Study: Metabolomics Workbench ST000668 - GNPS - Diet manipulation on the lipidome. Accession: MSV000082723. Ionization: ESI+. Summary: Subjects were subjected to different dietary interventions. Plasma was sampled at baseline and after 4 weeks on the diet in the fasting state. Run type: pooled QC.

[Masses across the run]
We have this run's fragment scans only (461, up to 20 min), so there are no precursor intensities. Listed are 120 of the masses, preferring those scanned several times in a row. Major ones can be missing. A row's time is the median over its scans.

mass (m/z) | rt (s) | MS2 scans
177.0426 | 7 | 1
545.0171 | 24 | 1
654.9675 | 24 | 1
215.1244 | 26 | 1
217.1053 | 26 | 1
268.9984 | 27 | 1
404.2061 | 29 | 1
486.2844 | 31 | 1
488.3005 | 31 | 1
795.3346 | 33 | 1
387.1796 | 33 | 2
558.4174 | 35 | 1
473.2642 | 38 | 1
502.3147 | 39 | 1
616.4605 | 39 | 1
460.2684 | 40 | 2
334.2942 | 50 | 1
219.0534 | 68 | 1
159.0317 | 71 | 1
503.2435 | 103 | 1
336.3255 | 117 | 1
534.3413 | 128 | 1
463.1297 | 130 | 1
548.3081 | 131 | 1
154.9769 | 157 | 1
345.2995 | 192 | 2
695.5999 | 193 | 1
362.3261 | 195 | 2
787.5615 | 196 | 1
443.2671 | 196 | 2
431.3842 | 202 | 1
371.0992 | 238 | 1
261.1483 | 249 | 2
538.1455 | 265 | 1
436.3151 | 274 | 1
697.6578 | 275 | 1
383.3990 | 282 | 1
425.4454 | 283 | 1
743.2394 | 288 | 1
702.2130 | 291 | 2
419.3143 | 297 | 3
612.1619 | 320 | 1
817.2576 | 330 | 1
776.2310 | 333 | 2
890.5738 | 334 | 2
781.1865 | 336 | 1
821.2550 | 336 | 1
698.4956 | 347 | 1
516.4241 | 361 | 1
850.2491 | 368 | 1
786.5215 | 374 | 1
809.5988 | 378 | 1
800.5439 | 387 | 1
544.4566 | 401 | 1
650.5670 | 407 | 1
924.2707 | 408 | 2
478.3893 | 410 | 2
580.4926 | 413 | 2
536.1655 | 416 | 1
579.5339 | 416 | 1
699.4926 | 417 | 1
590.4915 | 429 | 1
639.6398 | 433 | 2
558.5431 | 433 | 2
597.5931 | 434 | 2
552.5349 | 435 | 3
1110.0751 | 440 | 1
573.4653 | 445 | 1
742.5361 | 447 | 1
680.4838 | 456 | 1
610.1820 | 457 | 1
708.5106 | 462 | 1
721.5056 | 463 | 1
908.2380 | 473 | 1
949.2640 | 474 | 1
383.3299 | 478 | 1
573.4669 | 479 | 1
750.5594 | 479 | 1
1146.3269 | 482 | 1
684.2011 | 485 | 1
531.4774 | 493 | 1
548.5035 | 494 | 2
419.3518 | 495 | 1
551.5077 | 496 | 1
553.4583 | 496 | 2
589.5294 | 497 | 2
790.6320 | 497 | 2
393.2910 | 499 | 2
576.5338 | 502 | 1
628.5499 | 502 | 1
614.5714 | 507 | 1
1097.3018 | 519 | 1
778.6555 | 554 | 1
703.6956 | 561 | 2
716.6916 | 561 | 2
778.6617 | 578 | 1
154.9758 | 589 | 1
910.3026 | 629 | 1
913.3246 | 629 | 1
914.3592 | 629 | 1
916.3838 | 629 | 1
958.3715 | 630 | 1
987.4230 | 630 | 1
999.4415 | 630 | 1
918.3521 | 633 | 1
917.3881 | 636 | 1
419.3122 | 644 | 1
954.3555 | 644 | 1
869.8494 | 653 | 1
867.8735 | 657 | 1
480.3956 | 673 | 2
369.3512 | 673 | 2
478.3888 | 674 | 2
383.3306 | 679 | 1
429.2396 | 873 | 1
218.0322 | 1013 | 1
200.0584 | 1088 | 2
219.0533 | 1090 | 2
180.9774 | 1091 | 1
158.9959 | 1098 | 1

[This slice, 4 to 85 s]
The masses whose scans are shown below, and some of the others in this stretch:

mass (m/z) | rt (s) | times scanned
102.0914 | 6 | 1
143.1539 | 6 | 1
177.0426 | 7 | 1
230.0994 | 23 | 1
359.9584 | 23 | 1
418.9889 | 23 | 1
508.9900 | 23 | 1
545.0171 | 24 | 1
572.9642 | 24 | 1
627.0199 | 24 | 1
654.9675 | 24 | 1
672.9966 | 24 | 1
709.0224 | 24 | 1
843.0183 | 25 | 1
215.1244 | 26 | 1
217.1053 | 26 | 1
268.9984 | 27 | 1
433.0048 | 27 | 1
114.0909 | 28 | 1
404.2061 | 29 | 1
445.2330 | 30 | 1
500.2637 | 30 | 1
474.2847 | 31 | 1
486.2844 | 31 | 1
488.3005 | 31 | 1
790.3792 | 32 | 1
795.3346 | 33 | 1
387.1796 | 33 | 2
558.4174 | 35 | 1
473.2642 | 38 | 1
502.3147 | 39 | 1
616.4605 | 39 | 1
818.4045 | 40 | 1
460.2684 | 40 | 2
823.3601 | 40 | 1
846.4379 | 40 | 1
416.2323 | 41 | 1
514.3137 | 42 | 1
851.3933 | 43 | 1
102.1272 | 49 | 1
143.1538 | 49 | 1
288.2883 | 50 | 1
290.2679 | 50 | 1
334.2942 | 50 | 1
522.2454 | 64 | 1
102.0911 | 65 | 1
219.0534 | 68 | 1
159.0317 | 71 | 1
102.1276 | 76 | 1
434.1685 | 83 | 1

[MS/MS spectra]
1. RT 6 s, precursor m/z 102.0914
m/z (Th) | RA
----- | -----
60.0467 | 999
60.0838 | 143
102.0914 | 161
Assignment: Tentative composition C5H12NO+. Some main peaks are unassigned, so the spectrum may be mixed.

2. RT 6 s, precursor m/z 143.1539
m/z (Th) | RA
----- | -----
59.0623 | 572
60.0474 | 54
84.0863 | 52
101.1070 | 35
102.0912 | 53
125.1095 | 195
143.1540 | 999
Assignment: Tentative composition C8H19N2+. This spectrum alone may not be enough to confirm it.

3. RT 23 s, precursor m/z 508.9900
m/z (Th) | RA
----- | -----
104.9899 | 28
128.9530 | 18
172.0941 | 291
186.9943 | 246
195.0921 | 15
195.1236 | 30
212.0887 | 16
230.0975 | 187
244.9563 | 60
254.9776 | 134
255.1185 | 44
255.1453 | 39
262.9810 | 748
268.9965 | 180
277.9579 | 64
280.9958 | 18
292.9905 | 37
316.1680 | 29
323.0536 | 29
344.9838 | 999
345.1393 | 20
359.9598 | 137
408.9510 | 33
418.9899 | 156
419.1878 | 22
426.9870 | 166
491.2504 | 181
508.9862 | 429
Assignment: Likely inorganic or metal-containing ion. A better scan would help confirm this. Confidence 0.77.

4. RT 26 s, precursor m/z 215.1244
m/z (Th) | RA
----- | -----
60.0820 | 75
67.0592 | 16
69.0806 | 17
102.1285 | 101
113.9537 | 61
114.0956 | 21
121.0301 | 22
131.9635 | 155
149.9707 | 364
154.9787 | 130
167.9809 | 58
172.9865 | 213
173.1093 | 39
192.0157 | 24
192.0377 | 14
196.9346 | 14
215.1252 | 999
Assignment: Low-mass fragments fit 60.0820 C3H10N+.

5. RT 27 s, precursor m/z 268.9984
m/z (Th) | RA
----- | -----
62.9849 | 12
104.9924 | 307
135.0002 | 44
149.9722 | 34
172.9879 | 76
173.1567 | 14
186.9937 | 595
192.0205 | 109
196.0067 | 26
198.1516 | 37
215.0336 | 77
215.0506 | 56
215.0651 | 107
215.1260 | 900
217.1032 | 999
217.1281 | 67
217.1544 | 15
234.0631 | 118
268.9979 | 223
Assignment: Likely salt cluster ion: C6H9O6Na4+. A better scan would help confirm this. Confidence 0.95.

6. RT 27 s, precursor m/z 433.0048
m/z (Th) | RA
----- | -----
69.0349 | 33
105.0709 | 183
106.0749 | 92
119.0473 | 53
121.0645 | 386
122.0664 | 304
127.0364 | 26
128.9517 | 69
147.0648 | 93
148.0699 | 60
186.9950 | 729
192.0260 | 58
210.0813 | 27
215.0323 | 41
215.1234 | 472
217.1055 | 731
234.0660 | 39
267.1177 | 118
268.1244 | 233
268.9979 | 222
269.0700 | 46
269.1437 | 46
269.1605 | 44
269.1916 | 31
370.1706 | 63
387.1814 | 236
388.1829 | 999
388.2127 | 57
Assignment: Likely salt cluster ion: C10H15O10Na6+. A better scan would help confirm this. Confidence 0.68.

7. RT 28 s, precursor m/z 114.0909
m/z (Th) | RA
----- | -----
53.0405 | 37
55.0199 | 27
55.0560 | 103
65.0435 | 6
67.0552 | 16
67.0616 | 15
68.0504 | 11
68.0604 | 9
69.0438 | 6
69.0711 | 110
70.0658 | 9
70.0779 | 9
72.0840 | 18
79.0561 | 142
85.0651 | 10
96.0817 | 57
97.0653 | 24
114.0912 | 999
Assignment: Tentative composition C6H12NO+. This spectrum alone may not be enough to confirm it.

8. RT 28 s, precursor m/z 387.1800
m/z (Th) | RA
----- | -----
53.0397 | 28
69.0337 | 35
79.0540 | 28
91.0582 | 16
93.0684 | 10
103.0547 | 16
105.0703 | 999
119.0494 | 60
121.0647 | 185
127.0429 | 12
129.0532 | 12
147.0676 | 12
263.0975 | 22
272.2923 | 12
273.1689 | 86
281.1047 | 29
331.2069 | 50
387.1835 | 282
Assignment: Likely formula C22H26O6 ([M+H]+, ion C22H27O6+). Confidence 0.90.
Peak formulas, by exact mass:
  105.0703 C8H9+
  119.0494 C8H7O+
  121.0647 C8H9O+
  387.1835 C22H27O6+ precursor
Candidates for C22H26O6 [M+H]+, with the chance of each:
  0.51 Cc1ccc(C2OC3COC(c4ccc(C)cc4)OC3C(C(O)CO)O2)cc1
  0.05 Cc1ccc(C2OCC(C3OC(c4ccc(C)cc4)OC3C(O)CO)O2)cc1
  0.04 Cc1ccc(C2OCC(C(O)C(O)C3COC(c4ccc(C)cc4)O3)O2)cc1
  0.40 other

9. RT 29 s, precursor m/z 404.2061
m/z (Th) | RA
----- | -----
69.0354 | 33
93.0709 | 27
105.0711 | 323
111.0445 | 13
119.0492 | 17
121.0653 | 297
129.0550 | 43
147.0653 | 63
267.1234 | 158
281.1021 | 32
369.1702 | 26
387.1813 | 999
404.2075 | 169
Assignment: Comes out with scan 8, and the two masses fit one molecule, C22H26O6, as [M+H]+ there and [M+NH4]+ here. So this ion is probably C22H30NO6+.
Peak formulas, by exact mass:
  105.0711 C8H9+
  121.0653 C8H9O+
  129.0550 C6H9O3+
  147.0653 C6H11O4+
  267.1234 C14H19O5+
  387.1813 C22H27O6+
  404.2075 C22H30NO6+ precursor
Candidates for C22H26O6 [M+NH4]+, with the chance of each:
  0.47 Cc1ccc(C2OC3COC(c4ccc(C)cc4)OC3C(C(O)CO)O2)cc1
  0.06 Cc1cccc(C2OC3COC(c4cccc(C)c4)OC3C(C(O)CO)O2)c1
  0.05 Cc1ccccc1C1OC2COC(c3ccccc3C)OC2C(C(O)CO)O1
  0.04 Cc1ccc(C2OCC(C3OC(c4ccc(C)cc4)OC3C(O)CO)O2)cc1
  0.38 other

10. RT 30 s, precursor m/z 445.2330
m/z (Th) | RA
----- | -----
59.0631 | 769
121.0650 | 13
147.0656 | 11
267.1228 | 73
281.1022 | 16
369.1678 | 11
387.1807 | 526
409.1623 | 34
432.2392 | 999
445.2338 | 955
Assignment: The ion is C24H33N2O6+. This ion alone may not settle the call. Some main peaks are unassigned, so the spectrum may be mixed.

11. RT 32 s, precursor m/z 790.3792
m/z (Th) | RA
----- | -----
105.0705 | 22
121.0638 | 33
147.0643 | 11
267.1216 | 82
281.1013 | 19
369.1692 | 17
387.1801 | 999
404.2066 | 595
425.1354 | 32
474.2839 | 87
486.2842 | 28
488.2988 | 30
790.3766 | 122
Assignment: Appears at about the same time as scan 8, and together they fit one molecule, C22H26O6, as [M+H]+ there and [2M+NH4]+ here. That would make the ion C44H56NO12+.
Peak formulas, by exact mass:
  267.1216 C14H19O5+
  387.1801 C22H27O6+
  404.2066 C22H30NO6+
  474.2839 C27H40NO6+
  790.3766 C44H56NO12+ precursor

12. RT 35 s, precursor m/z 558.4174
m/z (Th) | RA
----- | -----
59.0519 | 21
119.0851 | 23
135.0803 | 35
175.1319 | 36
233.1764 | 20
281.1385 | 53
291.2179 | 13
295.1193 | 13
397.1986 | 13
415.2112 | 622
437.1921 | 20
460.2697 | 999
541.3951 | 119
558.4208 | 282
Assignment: Tentative composition C27H60NO10+. A better scan would help confirm this. Some main peaks are unassigned, so the spectrum may be mixed.

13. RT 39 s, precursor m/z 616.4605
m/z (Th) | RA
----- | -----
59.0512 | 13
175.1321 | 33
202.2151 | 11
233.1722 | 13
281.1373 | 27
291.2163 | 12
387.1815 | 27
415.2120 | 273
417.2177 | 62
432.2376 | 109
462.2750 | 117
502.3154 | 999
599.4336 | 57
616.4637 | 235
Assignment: Tentative composition C30H66NO11+. A better scan would help confirm this. Some main peaks are unassigned, so the spectrum may be mixed.

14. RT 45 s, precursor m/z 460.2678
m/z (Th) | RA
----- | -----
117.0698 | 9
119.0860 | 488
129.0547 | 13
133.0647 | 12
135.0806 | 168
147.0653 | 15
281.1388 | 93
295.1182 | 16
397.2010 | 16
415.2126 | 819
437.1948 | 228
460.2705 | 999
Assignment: Tentative composition C26H38NO6+. Confidence 0.59.
Peak formulas, by exact mass:
  119.0860 C9H11+
  135.0806 C9H11O+
  281.1388 C15H21O5+
  415.2126 C24H31O6+
  460.2705 C26H38NO6+ precursor

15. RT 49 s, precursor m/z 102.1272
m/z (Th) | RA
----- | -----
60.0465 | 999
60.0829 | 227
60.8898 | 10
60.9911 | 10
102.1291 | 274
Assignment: The ion is C6H16N+. Some main peaks are unassigned, so the spectrum may be mixed.

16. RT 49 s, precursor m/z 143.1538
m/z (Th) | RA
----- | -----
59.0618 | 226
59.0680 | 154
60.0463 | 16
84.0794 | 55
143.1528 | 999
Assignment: Tentative composition C8H19N2+. This ion alone may not settle the call.

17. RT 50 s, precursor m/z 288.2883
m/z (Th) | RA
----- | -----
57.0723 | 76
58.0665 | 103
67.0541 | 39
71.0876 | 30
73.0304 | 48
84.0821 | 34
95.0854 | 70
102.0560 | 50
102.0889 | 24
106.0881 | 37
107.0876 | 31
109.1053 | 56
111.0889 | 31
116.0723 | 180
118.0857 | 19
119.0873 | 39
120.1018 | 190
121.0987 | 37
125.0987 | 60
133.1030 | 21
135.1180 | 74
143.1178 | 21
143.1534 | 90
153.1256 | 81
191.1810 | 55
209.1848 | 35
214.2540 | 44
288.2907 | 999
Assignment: Tentative composition C17H38NO2+.

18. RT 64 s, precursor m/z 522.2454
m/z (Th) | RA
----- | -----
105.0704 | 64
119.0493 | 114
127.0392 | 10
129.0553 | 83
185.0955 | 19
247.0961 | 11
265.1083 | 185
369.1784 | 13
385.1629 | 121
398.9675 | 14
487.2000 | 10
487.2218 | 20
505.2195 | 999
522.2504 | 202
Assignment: Neutral losses: NH3 to 505.2195. Low-mass fragments fit 105.0704 C8H9+. Tentative formulas, best first: C30H36NO7+, score 0.36; C28H37NNaO7+, score 0.20; C25H36N3O9+, score 0.14.

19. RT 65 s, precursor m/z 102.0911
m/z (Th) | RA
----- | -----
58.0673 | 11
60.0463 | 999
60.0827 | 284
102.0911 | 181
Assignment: Tentative composition C5H12NO+. Some main peaks are unassigned, so the spectrum may be mixed.

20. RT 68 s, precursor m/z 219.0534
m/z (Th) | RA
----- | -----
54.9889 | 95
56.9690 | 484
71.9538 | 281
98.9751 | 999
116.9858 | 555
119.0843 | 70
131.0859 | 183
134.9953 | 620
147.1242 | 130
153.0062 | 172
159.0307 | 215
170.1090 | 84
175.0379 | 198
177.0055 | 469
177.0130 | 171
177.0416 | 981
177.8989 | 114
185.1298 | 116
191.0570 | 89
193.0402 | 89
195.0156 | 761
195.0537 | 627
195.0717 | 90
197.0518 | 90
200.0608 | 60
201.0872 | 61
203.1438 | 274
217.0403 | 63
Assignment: No confident match or formula.

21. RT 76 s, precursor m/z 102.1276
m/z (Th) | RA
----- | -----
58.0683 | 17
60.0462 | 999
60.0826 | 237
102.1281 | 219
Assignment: Tentative composition C6H16N+. Some main peaks are unassigned, so the spectrum may be mixed.

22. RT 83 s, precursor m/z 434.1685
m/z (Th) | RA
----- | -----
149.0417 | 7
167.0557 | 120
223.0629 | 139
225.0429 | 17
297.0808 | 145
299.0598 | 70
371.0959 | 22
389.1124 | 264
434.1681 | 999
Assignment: Likely siloxane background ion. Confidence 0.95.

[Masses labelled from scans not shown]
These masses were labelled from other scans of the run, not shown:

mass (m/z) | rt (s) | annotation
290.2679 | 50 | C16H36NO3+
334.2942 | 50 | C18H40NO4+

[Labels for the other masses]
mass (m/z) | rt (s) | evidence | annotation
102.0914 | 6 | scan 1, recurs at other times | tentatively C5H12NO+ (the spectrum may be mixed) (perhaps background, or a peak's tail)
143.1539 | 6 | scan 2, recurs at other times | tentatively C8H19N2+ (perhaps background, or a peak's tail)
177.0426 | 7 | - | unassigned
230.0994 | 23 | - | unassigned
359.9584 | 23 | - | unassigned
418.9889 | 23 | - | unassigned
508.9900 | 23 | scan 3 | probably an inorganic or metal-containing ion
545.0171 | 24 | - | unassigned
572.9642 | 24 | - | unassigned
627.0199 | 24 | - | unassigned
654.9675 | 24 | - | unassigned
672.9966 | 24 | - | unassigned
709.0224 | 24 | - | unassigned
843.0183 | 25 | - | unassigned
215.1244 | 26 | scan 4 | unassigned
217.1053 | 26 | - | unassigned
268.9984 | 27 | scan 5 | probably a salt cluster ion
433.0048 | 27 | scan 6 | probably a salt cluster ion
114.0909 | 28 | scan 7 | tentatively C6H12NO+
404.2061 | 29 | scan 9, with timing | probably [M+NH4]+ of the molecule that gives 387.1796 (C22H26O6)
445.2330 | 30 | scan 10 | probably C24H33N2O6+ (the spectrum may be mixed)
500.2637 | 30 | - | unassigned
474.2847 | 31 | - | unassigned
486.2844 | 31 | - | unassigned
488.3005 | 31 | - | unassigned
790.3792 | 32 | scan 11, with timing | probably [2M+NH4]+ of the molecule that gives 387.1796 (C22H26O6)
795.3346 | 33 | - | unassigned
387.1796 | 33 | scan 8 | probably C22H26O6 [M+H]+
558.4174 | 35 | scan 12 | tentatively C27H60NO10+ (the spectrum may be mixed)
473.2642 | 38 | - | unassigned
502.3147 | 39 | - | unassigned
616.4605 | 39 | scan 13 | tentatively C30H66NO11+ (the spectrum may be mixed)
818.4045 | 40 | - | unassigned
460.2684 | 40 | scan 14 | tentatively C26H38NO6+
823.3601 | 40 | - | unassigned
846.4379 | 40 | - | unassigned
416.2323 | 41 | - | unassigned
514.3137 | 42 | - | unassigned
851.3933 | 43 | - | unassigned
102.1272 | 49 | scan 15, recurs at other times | probably C6H16N+ (the spectrum may be mixed) (perhaps background, or a peak's tail)
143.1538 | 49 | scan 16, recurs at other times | tentatively C8H19N2+ (perhaps background, or a peak's tail)
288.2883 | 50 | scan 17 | tentatively C17H38NO2+
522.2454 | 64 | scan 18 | unassigned
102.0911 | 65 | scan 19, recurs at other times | tentatively C5H12NO+ (the spectrum may be mixed) (perhaps background, or a peak's tail)
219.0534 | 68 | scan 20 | unassigned
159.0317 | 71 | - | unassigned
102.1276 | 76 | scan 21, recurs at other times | tentatively C6H16N+ (the spectrum may be mixed) (perhaps background, or a peak's tail)
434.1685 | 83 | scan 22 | probably a siloxane background ion

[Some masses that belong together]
- At 33 s, 3 masses probably come from one molecule, C22H26O6: 387.1796 [M+H]+, 404.2061 [M+NH4]+ and 790.3792 [2M+NH4]+.